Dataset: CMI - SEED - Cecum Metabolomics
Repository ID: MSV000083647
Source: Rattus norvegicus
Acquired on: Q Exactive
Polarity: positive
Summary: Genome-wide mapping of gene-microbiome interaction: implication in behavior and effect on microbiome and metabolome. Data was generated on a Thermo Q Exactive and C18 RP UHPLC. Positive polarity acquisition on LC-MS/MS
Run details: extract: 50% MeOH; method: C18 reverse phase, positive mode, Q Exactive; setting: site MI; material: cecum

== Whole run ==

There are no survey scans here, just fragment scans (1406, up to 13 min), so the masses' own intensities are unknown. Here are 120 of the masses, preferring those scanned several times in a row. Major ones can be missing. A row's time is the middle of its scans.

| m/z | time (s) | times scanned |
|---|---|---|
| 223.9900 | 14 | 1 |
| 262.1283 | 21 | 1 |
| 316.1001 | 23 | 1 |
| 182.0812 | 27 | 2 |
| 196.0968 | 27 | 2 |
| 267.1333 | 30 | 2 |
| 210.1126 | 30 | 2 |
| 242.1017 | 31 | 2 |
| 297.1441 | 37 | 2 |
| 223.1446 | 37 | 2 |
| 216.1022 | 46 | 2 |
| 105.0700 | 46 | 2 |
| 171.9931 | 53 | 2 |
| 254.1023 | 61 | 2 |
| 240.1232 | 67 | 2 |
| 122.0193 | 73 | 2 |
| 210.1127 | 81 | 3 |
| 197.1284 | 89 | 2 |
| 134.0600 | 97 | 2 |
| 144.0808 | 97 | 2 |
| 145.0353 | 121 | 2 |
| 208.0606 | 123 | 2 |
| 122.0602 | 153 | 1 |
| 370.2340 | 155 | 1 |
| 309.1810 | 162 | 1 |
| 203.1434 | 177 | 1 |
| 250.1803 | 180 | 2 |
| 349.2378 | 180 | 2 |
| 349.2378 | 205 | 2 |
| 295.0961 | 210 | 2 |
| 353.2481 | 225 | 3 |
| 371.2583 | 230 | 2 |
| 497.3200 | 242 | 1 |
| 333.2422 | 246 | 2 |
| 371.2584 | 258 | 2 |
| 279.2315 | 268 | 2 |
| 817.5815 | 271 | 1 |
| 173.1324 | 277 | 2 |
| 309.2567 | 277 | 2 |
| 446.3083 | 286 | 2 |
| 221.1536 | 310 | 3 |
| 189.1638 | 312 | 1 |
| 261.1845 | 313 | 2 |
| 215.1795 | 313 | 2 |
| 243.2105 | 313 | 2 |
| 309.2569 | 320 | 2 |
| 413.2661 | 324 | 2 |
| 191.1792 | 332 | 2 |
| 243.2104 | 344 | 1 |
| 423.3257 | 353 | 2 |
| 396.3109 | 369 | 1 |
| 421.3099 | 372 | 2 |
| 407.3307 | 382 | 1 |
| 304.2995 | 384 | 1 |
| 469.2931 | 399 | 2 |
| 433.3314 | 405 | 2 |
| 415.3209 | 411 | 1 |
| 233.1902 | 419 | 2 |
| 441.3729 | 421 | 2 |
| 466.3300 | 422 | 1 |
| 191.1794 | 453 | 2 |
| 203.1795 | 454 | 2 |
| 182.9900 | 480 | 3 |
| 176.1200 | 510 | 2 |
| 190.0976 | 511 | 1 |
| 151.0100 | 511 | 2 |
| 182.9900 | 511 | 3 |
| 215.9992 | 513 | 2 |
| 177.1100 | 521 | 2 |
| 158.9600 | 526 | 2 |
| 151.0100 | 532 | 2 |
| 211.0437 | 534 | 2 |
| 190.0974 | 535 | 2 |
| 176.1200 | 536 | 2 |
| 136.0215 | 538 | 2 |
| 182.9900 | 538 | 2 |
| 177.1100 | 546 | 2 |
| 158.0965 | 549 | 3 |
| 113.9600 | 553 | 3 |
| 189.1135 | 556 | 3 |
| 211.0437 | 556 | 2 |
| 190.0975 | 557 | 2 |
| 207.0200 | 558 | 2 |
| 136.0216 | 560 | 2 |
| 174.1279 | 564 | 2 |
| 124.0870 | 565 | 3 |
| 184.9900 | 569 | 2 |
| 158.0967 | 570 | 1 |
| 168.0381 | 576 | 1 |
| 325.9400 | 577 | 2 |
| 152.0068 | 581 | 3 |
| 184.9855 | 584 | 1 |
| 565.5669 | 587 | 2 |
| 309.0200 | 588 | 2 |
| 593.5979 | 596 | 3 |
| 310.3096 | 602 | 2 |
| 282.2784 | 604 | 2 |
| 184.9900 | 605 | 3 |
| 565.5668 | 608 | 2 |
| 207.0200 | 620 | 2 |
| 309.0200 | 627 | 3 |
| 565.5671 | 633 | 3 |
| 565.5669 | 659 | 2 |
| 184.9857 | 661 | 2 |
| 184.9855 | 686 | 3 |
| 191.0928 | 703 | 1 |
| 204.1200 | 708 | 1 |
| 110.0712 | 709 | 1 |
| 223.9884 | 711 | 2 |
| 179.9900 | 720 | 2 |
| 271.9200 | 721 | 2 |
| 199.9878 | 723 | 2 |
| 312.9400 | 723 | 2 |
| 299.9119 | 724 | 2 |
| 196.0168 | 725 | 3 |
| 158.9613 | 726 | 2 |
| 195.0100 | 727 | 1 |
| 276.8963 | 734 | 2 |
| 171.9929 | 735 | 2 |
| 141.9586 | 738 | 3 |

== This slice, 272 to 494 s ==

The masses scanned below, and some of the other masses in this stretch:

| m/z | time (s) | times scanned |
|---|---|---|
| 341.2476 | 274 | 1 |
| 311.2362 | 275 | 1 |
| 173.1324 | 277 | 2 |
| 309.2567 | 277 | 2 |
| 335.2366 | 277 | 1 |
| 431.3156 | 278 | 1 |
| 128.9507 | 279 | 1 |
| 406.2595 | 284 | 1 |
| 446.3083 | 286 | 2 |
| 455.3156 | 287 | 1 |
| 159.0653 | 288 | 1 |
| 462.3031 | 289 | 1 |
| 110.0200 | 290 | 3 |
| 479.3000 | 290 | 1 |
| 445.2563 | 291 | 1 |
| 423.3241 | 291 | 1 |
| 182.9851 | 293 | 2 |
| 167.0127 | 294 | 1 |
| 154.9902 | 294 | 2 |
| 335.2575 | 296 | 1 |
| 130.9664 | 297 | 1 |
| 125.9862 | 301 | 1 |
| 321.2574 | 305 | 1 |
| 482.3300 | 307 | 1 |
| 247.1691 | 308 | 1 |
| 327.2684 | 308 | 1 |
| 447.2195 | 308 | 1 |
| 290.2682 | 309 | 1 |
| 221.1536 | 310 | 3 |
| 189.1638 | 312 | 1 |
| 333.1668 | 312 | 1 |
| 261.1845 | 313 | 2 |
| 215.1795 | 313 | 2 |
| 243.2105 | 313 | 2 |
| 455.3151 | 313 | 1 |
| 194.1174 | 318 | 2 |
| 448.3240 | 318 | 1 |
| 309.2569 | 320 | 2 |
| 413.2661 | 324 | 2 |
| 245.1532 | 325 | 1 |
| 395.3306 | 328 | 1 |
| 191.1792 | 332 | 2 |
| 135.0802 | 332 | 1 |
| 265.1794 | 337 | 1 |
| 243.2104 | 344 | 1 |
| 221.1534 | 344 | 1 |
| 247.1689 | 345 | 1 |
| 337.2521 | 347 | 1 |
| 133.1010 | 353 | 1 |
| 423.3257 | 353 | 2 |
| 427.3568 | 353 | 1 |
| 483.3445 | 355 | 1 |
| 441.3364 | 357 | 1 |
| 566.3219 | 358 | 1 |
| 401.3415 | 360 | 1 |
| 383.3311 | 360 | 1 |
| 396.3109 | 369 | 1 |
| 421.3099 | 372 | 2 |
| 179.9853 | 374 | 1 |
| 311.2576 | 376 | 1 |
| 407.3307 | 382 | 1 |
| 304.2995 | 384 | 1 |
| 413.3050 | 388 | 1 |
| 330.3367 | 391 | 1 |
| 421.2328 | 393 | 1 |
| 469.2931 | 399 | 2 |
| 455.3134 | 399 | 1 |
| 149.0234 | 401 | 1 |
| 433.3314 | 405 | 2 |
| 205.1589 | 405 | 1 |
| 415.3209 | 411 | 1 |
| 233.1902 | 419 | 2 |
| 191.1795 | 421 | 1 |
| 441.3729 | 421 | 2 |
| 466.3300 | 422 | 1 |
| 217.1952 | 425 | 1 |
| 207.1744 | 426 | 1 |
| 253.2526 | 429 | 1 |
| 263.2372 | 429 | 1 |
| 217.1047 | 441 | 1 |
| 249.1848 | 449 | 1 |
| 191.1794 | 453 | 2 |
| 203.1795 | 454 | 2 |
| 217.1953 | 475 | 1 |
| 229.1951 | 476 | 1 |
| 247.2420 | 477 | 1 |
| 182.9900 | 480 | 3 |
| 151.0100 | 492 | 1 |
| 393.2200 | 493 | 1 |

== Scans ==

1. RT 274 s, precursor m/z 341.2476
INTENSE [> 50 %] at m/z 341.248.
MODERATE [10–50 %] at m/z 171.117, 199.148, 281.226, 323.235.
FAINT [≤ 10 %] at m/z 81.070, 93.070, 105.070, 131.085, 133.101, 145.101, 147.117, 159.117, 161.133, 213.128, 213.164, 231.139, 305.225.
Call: Tentative composition C23H33O2+. Confidence 0.80.
Annotated peaks:
81.070 C6H9+
93.070 C7H9+
105.070 C8H9+
131.085 C10H11+
133.101 C10H13+
145.101 C11H13+
147.117 C11H15+
159.117 C12H15+
161.133 C12H17+
171.117 C13H15+
199.148 C15H19+
213.128 C15H17O+
213.164 C16H21+
231.139 C15H19O2+
281.226 C21H29+ loss of C2H4O2
341.248 C23H33O2+ precursor

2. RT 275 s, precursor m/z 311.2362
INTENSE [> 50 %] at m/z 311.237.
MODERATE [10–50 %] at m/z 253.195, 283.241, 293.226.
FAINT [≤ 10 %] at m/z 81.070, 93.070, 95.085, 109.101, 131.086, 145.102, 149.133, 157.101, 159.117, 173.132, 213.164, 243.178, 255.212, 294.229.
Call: Tentative composition C22H31O+. Confidence 0.50.
Chance of each structure:
CC(C=O)C1CCC2C3=CC=C4CC(O)CCC4(C)C3CCC21C as [M+H-H2O]+ 0.29
CC(C=O)C1CCC2C3C(O)C=C4CC(O)CCC4(C)C3CCC12C as [M+H-2H2O]+ 0.06
CC(C(=O)O)C1CCC2C3CCC4=CCC=CC4(C)C3CCC12C as [M+H-H2O]+ 0.06
other 0.59
Annotated peaks:
81.070 C6H9+
93.070 C7H9+
95.085 C7H11+
109.101 C8H13+
131.086 C10H11+
145.102 C11H13+
149.133 C11H17+
157.101 C12H13+
159.117 C12H15+
173.132 C13H17+
213.164 C16H21+ loss of C6H10O
253.195 C19H25+ loss of C3H6O
255.212 C19H27+ loss of C3H4O
293.226 C22H29+ loss of H2O
311.237 C22H31O+ precursor

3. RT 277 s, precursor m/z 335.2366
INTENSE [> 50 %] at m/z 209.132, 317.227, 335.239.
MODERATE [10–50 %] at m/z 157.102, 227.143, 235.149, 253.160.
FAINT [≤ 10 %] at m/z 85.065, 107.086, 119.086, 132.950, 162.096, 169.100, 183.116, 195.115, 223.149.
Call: Tentative composition C24H31O+. Confidence 0.85.
Annotated peaks:
85.065 C5H9O+
107.086 C8H11+
119.086 C9H11+
157.102 C12H13+
169.100 C13H13+
183.116 C14H15+
209.132 C16H17+
223.149 C17H19+
227.143 C16H19O+
317.227 C24H29+ loss of H2O
335.239 C24H31O+ precursor

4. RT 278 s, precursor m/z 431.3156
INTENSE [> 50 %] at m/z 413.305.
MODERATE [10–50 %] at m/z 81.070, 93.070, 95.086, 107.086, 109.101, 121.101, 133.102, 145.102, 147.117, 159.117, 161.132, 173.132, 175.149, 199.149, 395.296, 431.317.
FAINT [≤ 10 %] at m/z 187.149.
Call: [M+H-2H2O]+ of C27H46O6; probably CC(CCCC(CO)C(=O)O)C1CCC2C3C(O)CC4CC(O)CCC4(C)C3CC(O)C12C or a near isomer. Confidence 0.89. Likely class: Steroids and steroid derivatives.
Chance of each structure for C27H46O6 [M+H-2H2O]+:
CC(CCCC(CO)C(=O)O)C1CCC2C3C(O)CC4CC(O)CCC4(C)C3CC(O)C12C 0.31
CC(CCC(O)C(C)C(=O)O)C1CCC2C3C(O)CC4CC(O)CCC4(C)C3CC(O)C12C 0.07
CC(CC(O)CC(C)C1CCC2C3C(O)CC4CC(O)CCC4(C)C3CC(O)C12C)C(=O)O 0.04
other 0.58
Annotated peaks:
81.070 C6H9+
93.070 C7H9+
95.086 C7H11+
107.086 C8H11+
109.101 C8H13+
121.101 C9H13+
133.102 C10H13+
145.102 C11H13+
147.117 C11H15+
159.117 C12H15+
161.132 C12H17+
173.132 C13H17+
175.149 C13H19+
187.149 C14H19+
199.149 C15H19+
413.305 C27H41O3+ loss of H2O
431.317 C27H43O4+ precursor

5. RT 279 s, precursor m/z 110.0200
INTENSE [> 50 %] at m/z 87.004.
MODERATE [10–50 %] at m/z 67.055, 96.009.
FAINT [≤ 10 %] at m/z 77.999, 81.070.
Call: Unknown.

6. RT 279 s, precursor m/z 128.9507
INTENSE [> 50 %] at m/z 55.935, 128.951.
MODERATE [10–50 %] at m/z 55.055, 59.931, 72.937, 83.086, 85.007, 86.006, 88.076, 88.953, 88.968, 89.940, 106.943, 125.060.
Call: Likely inorganic or metal-containing ion. Confidence 0.80.

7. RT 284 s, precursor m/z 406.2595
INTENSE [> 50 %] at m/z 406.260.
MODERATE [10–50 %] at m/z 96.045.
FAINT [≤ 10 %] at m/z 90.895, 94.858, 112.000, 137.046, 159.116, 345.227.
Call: The ion is C23H36NO5+. A better scan would help confirm this. Confidence 0.95.
Annotated peaks:
96.045 C5H6NO+
137.046 C7H7NO2+•
159.116 C12H15+
406.260 C23H36NO5+ precursor

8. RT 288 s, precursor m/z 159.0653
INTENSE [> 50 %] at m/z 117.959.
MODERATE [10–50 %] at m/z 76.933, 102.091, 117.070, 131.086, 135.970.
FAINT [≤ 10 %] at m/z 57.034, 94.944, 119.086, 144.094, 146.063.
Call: Likely inorganic or metal-containing ion. A better scan would help confirm this. Confidence 0.78.

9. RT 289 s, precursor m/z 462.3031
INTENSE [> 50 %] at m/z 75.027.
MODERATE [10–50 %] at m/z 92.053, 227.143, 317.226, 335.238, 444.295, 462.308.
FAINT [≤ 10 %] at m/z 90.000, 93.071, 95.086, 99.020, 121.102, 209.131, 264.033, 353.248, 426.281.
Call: Tentatively CSCCNC(=O)CCC(C)C1CCC2C3C(=O)CC4CC(O)CCC4(C)C3CC(O)C12C (C27H45NO4S, [M+H-H2O]+). Confidence 0.57.
Chance of each structure for C27H45NO4S [M+H-H2O]+:
CSCCNC(=O)CCC(C)C1CCC2C3C(=O)CC4CC(O)CCC4(C)C3CC(O)C12C 0.57
other 0.43
Annotated peaks:
75.027 C3H7S+
92.053 C3H10NS+
95.086 C7H11+
121.102 C9H13+
227.143 C16H19O+
317.226 C24H29+
335.238 C24H31O+
353.248 C24H33O2+
426.281 C27H40NOS+ loss of 2 H2O
444.295 C27H42NO2S+ loss of H2O
462.308 C27H44NO3S+ precursor

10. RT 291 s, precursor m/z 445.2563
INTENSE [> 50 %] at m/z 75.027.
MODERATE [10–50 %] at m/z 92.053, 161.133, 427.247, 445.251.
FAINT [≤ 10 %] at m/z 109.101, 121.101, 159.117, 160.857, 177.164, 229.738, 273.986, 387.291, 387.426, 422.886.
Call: Tentative composition C24H38NaO6+. A better scan would help confirm this.

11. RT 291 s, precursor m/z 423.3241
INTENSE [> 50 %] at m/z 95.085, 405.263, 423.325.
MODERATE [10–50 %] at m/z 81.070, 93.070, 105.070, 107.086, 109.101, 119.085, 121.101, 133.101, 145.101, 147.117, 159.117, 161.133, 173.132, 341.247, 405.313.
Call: Losses from the precursor: H2O to 405.313. By mass alone: 173.132 C13H17+, 161.133 C12H17+, 159.117 C12H15+, 147.117 C11H15+, 145.101 C11H13+, 133.101 C10H13+, 121.101 C9H13+, 119.085 C9H11+, 109.101 C8H13+, 107.086 C8H11+, 105.070 C8H9+, 95.085 C7H11+, 93.070 C7H9+, 81.070 C6H9+.

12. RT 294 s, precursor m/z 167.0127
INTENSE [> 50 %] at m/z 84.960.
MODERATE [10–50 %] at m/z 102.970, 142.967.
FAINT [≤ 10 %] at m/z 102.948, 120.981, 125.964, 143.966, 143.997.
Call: Likely inorganic or metal-containing ion. Confidence 0.80.

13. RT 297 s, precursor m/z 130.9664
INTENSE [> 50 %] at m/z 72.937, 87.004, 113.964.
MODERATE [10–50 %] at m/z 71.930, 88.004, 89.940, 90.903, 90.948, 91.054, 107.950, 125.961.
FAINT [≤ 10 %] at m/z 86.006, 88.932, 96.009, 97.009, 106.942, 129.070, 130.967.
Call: Likely inorganic or metal-containing ion. Confidence 0.80.

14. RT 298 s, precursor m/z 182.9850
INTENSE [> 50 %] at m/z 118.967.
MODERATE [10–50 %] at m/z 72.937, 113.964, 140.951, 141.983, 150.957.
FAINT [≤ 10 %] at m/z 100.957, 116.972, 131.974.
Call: Likely inorganic or metal-containing ion. Confidence 0.80.

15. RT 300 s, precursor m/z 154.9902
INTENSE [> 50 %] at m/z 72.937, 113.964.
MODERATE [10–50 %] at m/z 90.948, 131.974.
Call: Likely inorganic or metal-containing ion. Confidence 0.80.

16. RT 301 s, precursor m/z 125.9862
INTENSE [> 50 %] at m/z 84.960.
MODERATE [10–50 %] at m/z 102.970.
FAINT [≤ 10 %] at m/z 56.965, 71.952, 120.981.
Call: Probably not a sample metabolite as such: calcium adduct ion, CaC3H4NO2+. Confidence 0.65.

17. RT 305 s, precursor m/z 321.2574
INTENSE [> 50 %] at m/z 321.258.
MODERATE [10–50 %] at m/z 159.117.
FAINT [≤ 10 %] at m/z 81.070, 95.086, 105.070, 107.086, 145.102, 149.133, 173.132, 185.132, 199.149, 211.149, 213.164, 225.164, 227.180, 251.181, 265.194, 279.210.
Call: Tentative composition C24H33+. A better scan would help confirm this. Confidence 0.85.
Chance of each structure for C24H36O2 [M+H-2H2O]+:
CC12CCC(O)CC1=CC(O)C1C2CCC2(C)C(C3=CCCC3)CCC12 0.26
CC#CC(C)(O)C1CCC2C3CC=C4CC(O)CCC4(C)C3CCC21C 0.05
CC12CCC(C3=CCCC3)CC1=CC(O)C1C2CCC2(C)C(O)CCC12 0.05
C=CCC1(O)CC2C3CC=C4CC(O)CCC4(C)C3CCC2(C)C1=CC 0.03
other 0.61
Annotated peaks:
81.070 C6H9+
95.086 C7H11+
105.070 C8H9+
107.086 C8H11+
145.102 C11H13+
149.133 C11H17+
159.117 C12H15+
173.132 C13H17+
185.132 C14H17+
199.149 C15H19+
211.149 C16H19+
213.164 C16H21+
225.164 C17H21+ loss of C7H12
227.180 C17H23+ loss of C7H10
265.194 C20H25+ loss of C4H8
279.210 C21H27+ loss of C3H6
321.258 C24H33+ precursor

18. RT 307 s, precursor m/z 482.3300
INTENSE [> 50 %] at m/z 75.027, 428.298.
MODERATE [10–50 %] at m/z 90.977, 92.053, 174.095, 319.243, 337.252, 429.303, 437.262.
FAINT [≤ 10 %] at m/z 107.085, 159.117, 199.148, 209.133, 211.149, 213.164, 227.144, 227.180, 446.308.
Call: Tentatively CSCCNC(=O)CCC(C)C1CCC2C3C(O)CC4CC(O)CCC4(C)C3CC(O)C12C (C27H47NO4S, [M+H]+). Confidence 0.52. Likely class: Steroids and steroid derivatives.
Chance of each structure for C27H47NO4S [M+H]+:
CSCCNC(=O)CCC(C)C1CCC2C3C(O)CC4CC(O)CCC4(C)C3CC(O)C12C 0.52
CSCCNC(=O)CCC(C)C1CCC2C3C(O)C(O)C4CC(O)CCC4(C)C3CCC12C 0.23
other 0.25
Annotated peaks:
75.027 C3H7S+
92.053 C3H10NS+
107.085 C8H11+
159.117 C12H15+
174.095 C8H16NOS+
199.148 C15H19+
209.133 C16H17+
211.149 C16H19+
213.164 C16H21+
227.144 C16H19O+
227.180 C17H23+
319.243 C24H31+
337.252 C24H33O+
428.298 C27H42NOS+ loss of 3 H2O
446.308 C27H44NO2S+ loss of 2 H2O

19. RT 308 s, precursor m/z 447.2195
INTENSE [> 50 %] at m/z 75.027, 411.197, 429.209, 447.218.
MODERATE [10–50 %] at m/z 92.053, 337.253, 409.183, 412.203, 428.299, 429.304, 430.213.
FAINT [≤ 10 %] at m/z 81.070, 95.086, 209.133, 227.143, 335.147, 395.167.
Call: Losses from the precursor: H2O to 429.209. Candidate ion formulas, none certain: C25H35O5S+ 0.37.

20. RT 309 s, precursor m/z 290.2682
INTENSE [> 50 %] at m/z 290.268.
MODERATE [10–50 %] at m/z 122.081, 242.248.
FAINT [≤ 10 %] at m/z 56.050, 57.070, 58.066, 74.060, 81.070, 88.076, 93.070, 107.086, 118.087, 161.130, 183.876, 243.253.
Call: Ion C16H36NO3+, likely [M+H]+ of C16H35NO3; structure open. Confidence 0.88. Likely class: Organonitrogen compounds.
Chance of each structure for C16H35NO3 [M+H]+:
N,N-bis(2-hydroxyethyl)dodecan-1-amine oxide, CCCCCCCCCCCC[N+]([O-])(CCO)CCO 0.49
other 0.51
Annotated peaks:
56.050 C3H6N+
57.070 C4H9+
58.066 C3H8N+
74.060 C3H8NO+
81.070 C6H9+
88.076 C4H10NO+
93.070 C7H9+
107.086 C8H11+
118.087 C5H12NO2+
122.081 C4H12NO3+
242.248 C15H32NO+ loss of CH4O2
290.268 C16H36NO3+ precursor

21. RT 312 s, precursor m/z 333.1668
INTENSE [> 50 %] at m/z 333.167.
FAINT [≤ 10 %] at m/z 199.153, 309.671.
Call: Tentative composition C17H26NaO5+. A better scan would help confirm this.

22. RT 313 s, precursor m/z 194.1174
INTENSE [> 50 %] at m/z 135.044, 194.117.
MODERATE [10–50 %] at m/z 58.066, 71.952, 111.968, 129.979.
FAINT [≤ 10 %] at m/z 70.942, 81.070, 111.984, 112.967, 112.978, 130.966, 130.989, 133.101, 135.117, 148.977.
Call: Ion C11H16NO2+, likely [M]+ of C11H16NO2; structure open.

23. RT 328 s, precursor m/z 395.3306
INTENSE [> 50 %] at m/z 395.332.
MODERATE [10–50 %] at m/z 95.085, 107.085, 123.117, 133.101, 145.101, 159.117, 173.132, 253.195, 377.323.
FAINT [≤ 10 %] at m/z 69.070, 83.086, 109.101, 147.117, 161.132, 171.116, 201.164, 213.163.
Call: The ion is C28H43O+. Confidence 1.00. Likely class: Steroids and steroid derivatives.
Annotated peaks:
69.070 C5H9+
83.086 C6H11+
95.085 C7H11+
107.085 C8H11+
109.101 C8H13+
123.117 C9H15+
133.101 C10H13+
145.101 C11H13+
147.117 C11H15+
159.117 C12H15+
161.132 C12H17+
171.116 C13H15+
173.132 C13H17+
201.164 C15H21+
213.163 C16H21+
253.195 C19H25+
395.332 C28H43O+ precursor

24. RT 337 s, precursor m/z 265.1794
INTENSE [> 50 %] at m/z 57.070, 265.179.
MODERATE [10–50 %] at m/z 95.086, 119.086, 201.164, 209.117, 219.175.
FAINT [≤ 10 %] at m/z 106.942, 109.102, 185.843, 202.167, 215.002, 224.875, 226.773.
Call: Ion C16H25O3+, likely [M+H]+ of C16H24O3; structure open. Confidence 0.82.
Annotated peaks:
57.070 C4H9+
95.086 C7H11+
119.086 C9H11+
201.164 C15H21+ loss of CH2O2 + H2O
209.117 C12H17O3+ loss of C4H8
219.175 C15H23O+ loss of CH2O2
265.179 C16H25O3+ precursor

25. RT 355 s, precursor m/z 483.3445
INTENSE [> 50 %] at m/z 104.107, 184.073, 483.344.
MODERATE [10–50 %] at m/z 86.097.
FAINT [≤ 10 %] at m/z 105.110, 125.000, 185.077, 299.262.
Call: By mass alone: 104.107 C5H14NO+, 86.097 C5H12N+. Possible markers: 104.107 (choline).

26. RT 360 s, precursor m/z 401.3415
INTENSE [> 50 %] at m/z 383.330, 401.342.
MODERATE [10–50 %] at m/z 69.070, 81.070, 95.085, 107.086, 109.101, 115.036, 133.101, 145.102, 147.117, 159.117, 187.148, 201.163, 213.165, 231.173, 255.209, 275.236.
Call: [M+H-2H2O]+ of C27H48O4; probably 5beta-cholestane-3alpha,7alpha,12alpha,26-tetrol, CC(CO)CCCC(C)C1CCC2C3C(O)CC4CC(O)CCC4(C)C3CC(O)C12C or a near isomer. Confidence 0.82. Likely class: Steroids and steroid derivatives.
Annotated peaks:
69.070 C5H9+
81.070 C6H9+
95.085 C7H11+
107.086 C8H11+
109.101 C8H13+
133.101 C10H13+
145.102 C11H13+
147.117 C11H15+
159.117 C12H15+
187.148 C14H19+
201.163 C15H21+
213.165 C16H21+
275.236 C19H31O+
383.330 C27H43O+ loss of H2O
401.342 C27H45O2+ precursor

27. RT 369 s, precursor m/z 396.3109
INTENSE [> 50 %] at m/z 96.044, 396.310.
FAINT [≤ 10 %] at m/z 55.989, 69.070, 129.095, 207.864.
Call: Tentative composition C23H42NO4+. Confidence 0.76.
Annotated peaks:
69.070 C5H9+
96.044 C5H6NO+
396.310 C23H42NO4+ precursor

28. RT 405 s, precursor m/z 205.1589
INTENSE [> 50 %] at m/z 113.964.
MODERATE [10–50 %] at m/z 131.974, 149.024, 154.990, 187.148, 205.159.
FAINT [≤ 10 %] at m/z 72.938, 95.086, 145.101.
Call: The ion is C14H21O+. Some main peaks are unassigned, so the spectrum may be mixed.

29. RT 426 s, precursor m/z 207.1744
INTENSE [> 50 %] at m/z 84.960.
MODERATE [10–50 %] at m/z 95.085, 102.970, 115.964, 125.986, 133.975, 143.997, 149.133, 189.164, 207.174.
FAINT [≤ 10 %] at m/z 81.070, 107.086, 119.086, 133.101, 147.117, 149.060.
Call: Tentative composition C14H23O+. A better scan would help confirm this. Some main peaks are unassigned, so the spectrum may be mixed.

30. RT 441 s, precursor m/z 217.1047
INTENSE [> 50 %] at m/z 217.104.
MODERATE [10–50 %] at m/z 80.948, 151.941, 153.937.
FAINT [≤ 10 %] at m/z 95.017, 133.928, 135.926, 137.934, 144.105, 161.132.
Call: Likely inorganic or metal-containing ion. A better scan would help confirm this. Confidence 0.78.

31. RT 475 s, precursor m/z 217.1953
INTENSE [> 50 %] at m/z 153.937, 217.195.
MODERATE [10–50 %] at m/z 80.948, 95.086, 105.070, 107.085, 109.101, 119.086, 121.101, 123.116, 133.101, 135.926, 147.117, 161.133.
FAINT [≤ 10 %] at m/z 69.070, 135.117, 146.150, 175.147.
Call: The ion is C16H25+. Confidence 1.00.
Annotated peaks:
69.070 C5H9+
95.086 C7H11+
105.070 C8H9+
107.085 C8H11+
109.101 C8H13+
119.086 C9H11+ loss of C7H14
121.101 C9H13+ loss of C7H12
123.116 C9H15+ loss of C7H10
133.101 C10H13+ loss of C6H12
135.117 C10H15+ loss of C6H10
147.117 C11H15+ loss of C5H10
161.133 C12H17+ loss of C4H8
217.195 C16H25+ precursor

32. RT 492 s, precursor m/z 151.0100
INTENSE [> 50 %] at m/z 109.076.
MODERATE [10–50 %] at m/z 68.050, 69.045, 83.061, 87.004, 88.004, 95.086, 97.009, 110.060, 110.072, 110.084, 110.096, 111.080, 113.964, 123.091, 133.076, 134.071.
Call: No annotation.

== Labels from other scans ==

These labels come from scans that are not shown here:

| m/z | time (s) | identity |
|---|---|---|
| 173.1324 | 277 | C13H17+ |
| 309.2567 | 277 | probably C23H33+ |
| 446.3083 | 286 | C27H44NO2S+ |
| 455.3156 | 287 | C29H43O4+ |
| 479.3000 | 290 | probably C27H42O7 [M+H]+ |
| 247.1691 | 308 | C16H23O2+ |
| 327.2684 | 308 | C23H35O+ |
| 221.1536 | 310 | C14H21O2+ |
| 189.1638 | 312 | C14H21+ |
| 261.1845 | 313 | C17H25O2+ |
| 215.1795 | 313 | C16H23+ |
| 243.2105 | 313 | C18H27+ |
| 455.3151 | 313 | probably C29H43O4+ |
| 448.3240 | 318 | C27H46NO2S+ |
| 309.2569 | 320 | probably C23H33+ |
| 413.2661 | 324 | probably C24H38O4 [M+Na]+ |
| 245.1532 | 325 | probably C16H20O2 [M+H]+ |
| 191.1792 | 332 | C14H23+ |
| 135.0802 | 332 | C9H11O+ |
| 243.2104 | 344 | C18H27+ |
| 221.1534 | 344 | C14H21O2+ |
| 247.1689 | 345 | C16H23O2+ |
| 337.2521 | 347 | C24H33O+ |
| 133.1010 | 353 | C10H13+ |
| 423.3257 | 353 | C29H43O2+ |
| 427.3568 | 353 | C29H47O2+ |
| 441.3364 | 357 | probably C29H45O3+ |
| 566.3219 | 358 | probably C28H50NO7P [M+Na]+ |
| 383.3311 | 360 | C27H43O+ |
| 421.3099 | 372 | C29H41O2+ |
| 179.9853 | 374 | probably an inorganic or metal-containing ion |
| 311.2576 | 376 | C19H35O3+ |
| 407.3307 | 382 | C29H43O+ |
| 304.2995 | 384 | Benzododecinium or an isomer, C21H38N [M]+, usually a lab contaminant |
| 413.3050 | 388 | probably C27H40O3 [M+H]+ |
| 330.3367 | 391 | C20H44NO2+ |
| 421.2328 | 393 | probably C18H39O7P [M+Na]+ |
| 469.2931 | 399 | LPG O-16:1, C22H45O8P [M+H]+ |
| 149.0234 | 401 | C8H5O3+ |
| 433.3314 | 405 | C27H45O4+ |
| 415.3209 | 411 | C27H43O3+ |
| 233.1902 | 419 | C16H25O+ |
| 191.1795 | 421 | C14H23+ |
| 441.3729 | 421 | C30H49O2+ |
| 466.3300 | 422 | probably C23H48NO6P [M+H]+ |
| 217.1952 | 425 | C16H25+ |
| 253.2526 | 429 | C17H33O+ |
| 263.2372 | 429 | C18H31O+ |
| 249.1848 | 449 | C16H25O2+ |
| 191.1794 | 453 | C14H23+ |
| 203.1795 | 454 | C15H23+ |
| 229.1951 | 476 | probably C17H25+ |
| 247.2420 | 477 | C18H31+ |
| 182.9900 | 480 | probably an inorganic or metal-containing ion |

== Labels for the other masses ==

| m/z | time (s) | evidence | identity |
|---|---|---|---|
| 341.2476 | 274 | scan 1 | tentatively C23H33O2+ |
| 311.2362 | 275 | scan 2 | tentatively C22H31O+ |
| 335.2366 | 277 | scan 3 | tentatively C24H31O+ |
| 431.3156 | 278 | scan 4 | likely CC(CCCC(CO)C(=O)O)C1CCC2C3C(O)CC4CC(O)CCC4(C)C3CC(O)C12C or an isomer, C27H46O6 [M+H-2H2O]+ |
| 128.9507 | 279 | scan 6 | probably an inorganic or metal-containing ion |
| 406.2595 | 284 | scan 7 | probably C23H36NO5+ |
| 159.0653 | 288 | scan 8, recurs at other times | probably an inorganic or metal-containing ion (perhaps background, or a peak's tail) |
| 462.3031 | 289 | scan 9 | tentatively CSCCNC(=O)CCC(C)C1CCC2C3C(=O)CC4CC(O)CCC4(C)C3CC(O)C12C, C27H45NO4S [M+H-H2O]+ |
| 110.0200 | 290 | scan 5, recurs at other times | unknown (perhaps background, or a peak's tail) |
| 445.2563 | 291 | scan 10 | tentatively C24H38NaO6+ |
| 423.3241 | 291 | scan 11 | unknown |
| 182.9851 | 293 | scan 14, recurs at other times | probably an inorganic or metal-containing ion (perhaps background, or a peak's tail) |
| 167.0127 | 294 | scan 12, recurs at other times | probably an inorganic or metal-containing ion (perhaps background, or a peak's tail) |
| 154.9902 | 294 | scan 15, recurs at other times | probably an inorganic or metal-containing ion (perhaps background, or a peak's tail) |
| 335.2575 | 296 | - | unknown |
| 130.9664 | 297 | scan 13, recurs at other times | probably an inorganic or metal-containing ion (perhaps background, or a peak's tail) |
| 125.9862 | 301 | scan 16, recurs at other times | probably a calcium adduct ion (perhaps background, or a peak's tail) |
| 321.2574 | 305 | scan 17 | tentatively C24H33+ |
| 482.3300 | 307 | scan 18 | tentatively CSCCNC(=O)CCC(C)C1CCC2C3C(O)CC4CC(O)CCC4(C)C3CC(O)C12C, C27H47NO4S [M+H]+ |
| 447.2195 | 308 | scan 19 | unknown |
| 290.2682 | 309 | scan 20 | probably C16H35NO3 [M+H]+ |
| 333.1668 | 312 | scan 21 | tentatively C17H26NaO5+ |
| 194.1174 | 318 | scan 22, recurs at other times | probably C11H16NO2 [M]+ (perhaps background, or a peak's tail) |
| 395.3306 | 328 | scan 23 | C28H43O+ |
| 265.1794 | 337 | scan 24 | probably C16H24O3 [M+H]+ |
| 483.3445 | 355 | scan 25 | unknown |
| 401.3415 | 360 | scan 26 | likely 5beta-cholestane-3alpha,7alpha,12alpha,26-tetrol or an isomer, C27H48O4 [M+H-2H2O]+ |
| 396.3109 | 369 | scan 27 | tentatively C23H42NO4+ |
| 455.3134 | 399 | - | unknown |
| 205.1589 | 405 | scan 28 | probably C14H21O+ (the spectrum may be mixed) |
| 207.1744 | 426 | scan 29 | tentatively C14H23O+ (the spectrum may be mixed) |
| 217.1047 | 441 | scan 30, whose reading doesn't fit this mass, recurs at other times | unknown (perhaps background, or a peak's tail) |
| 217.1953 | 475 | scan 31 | C16H25+ |
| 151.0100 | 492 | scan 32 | unknown |
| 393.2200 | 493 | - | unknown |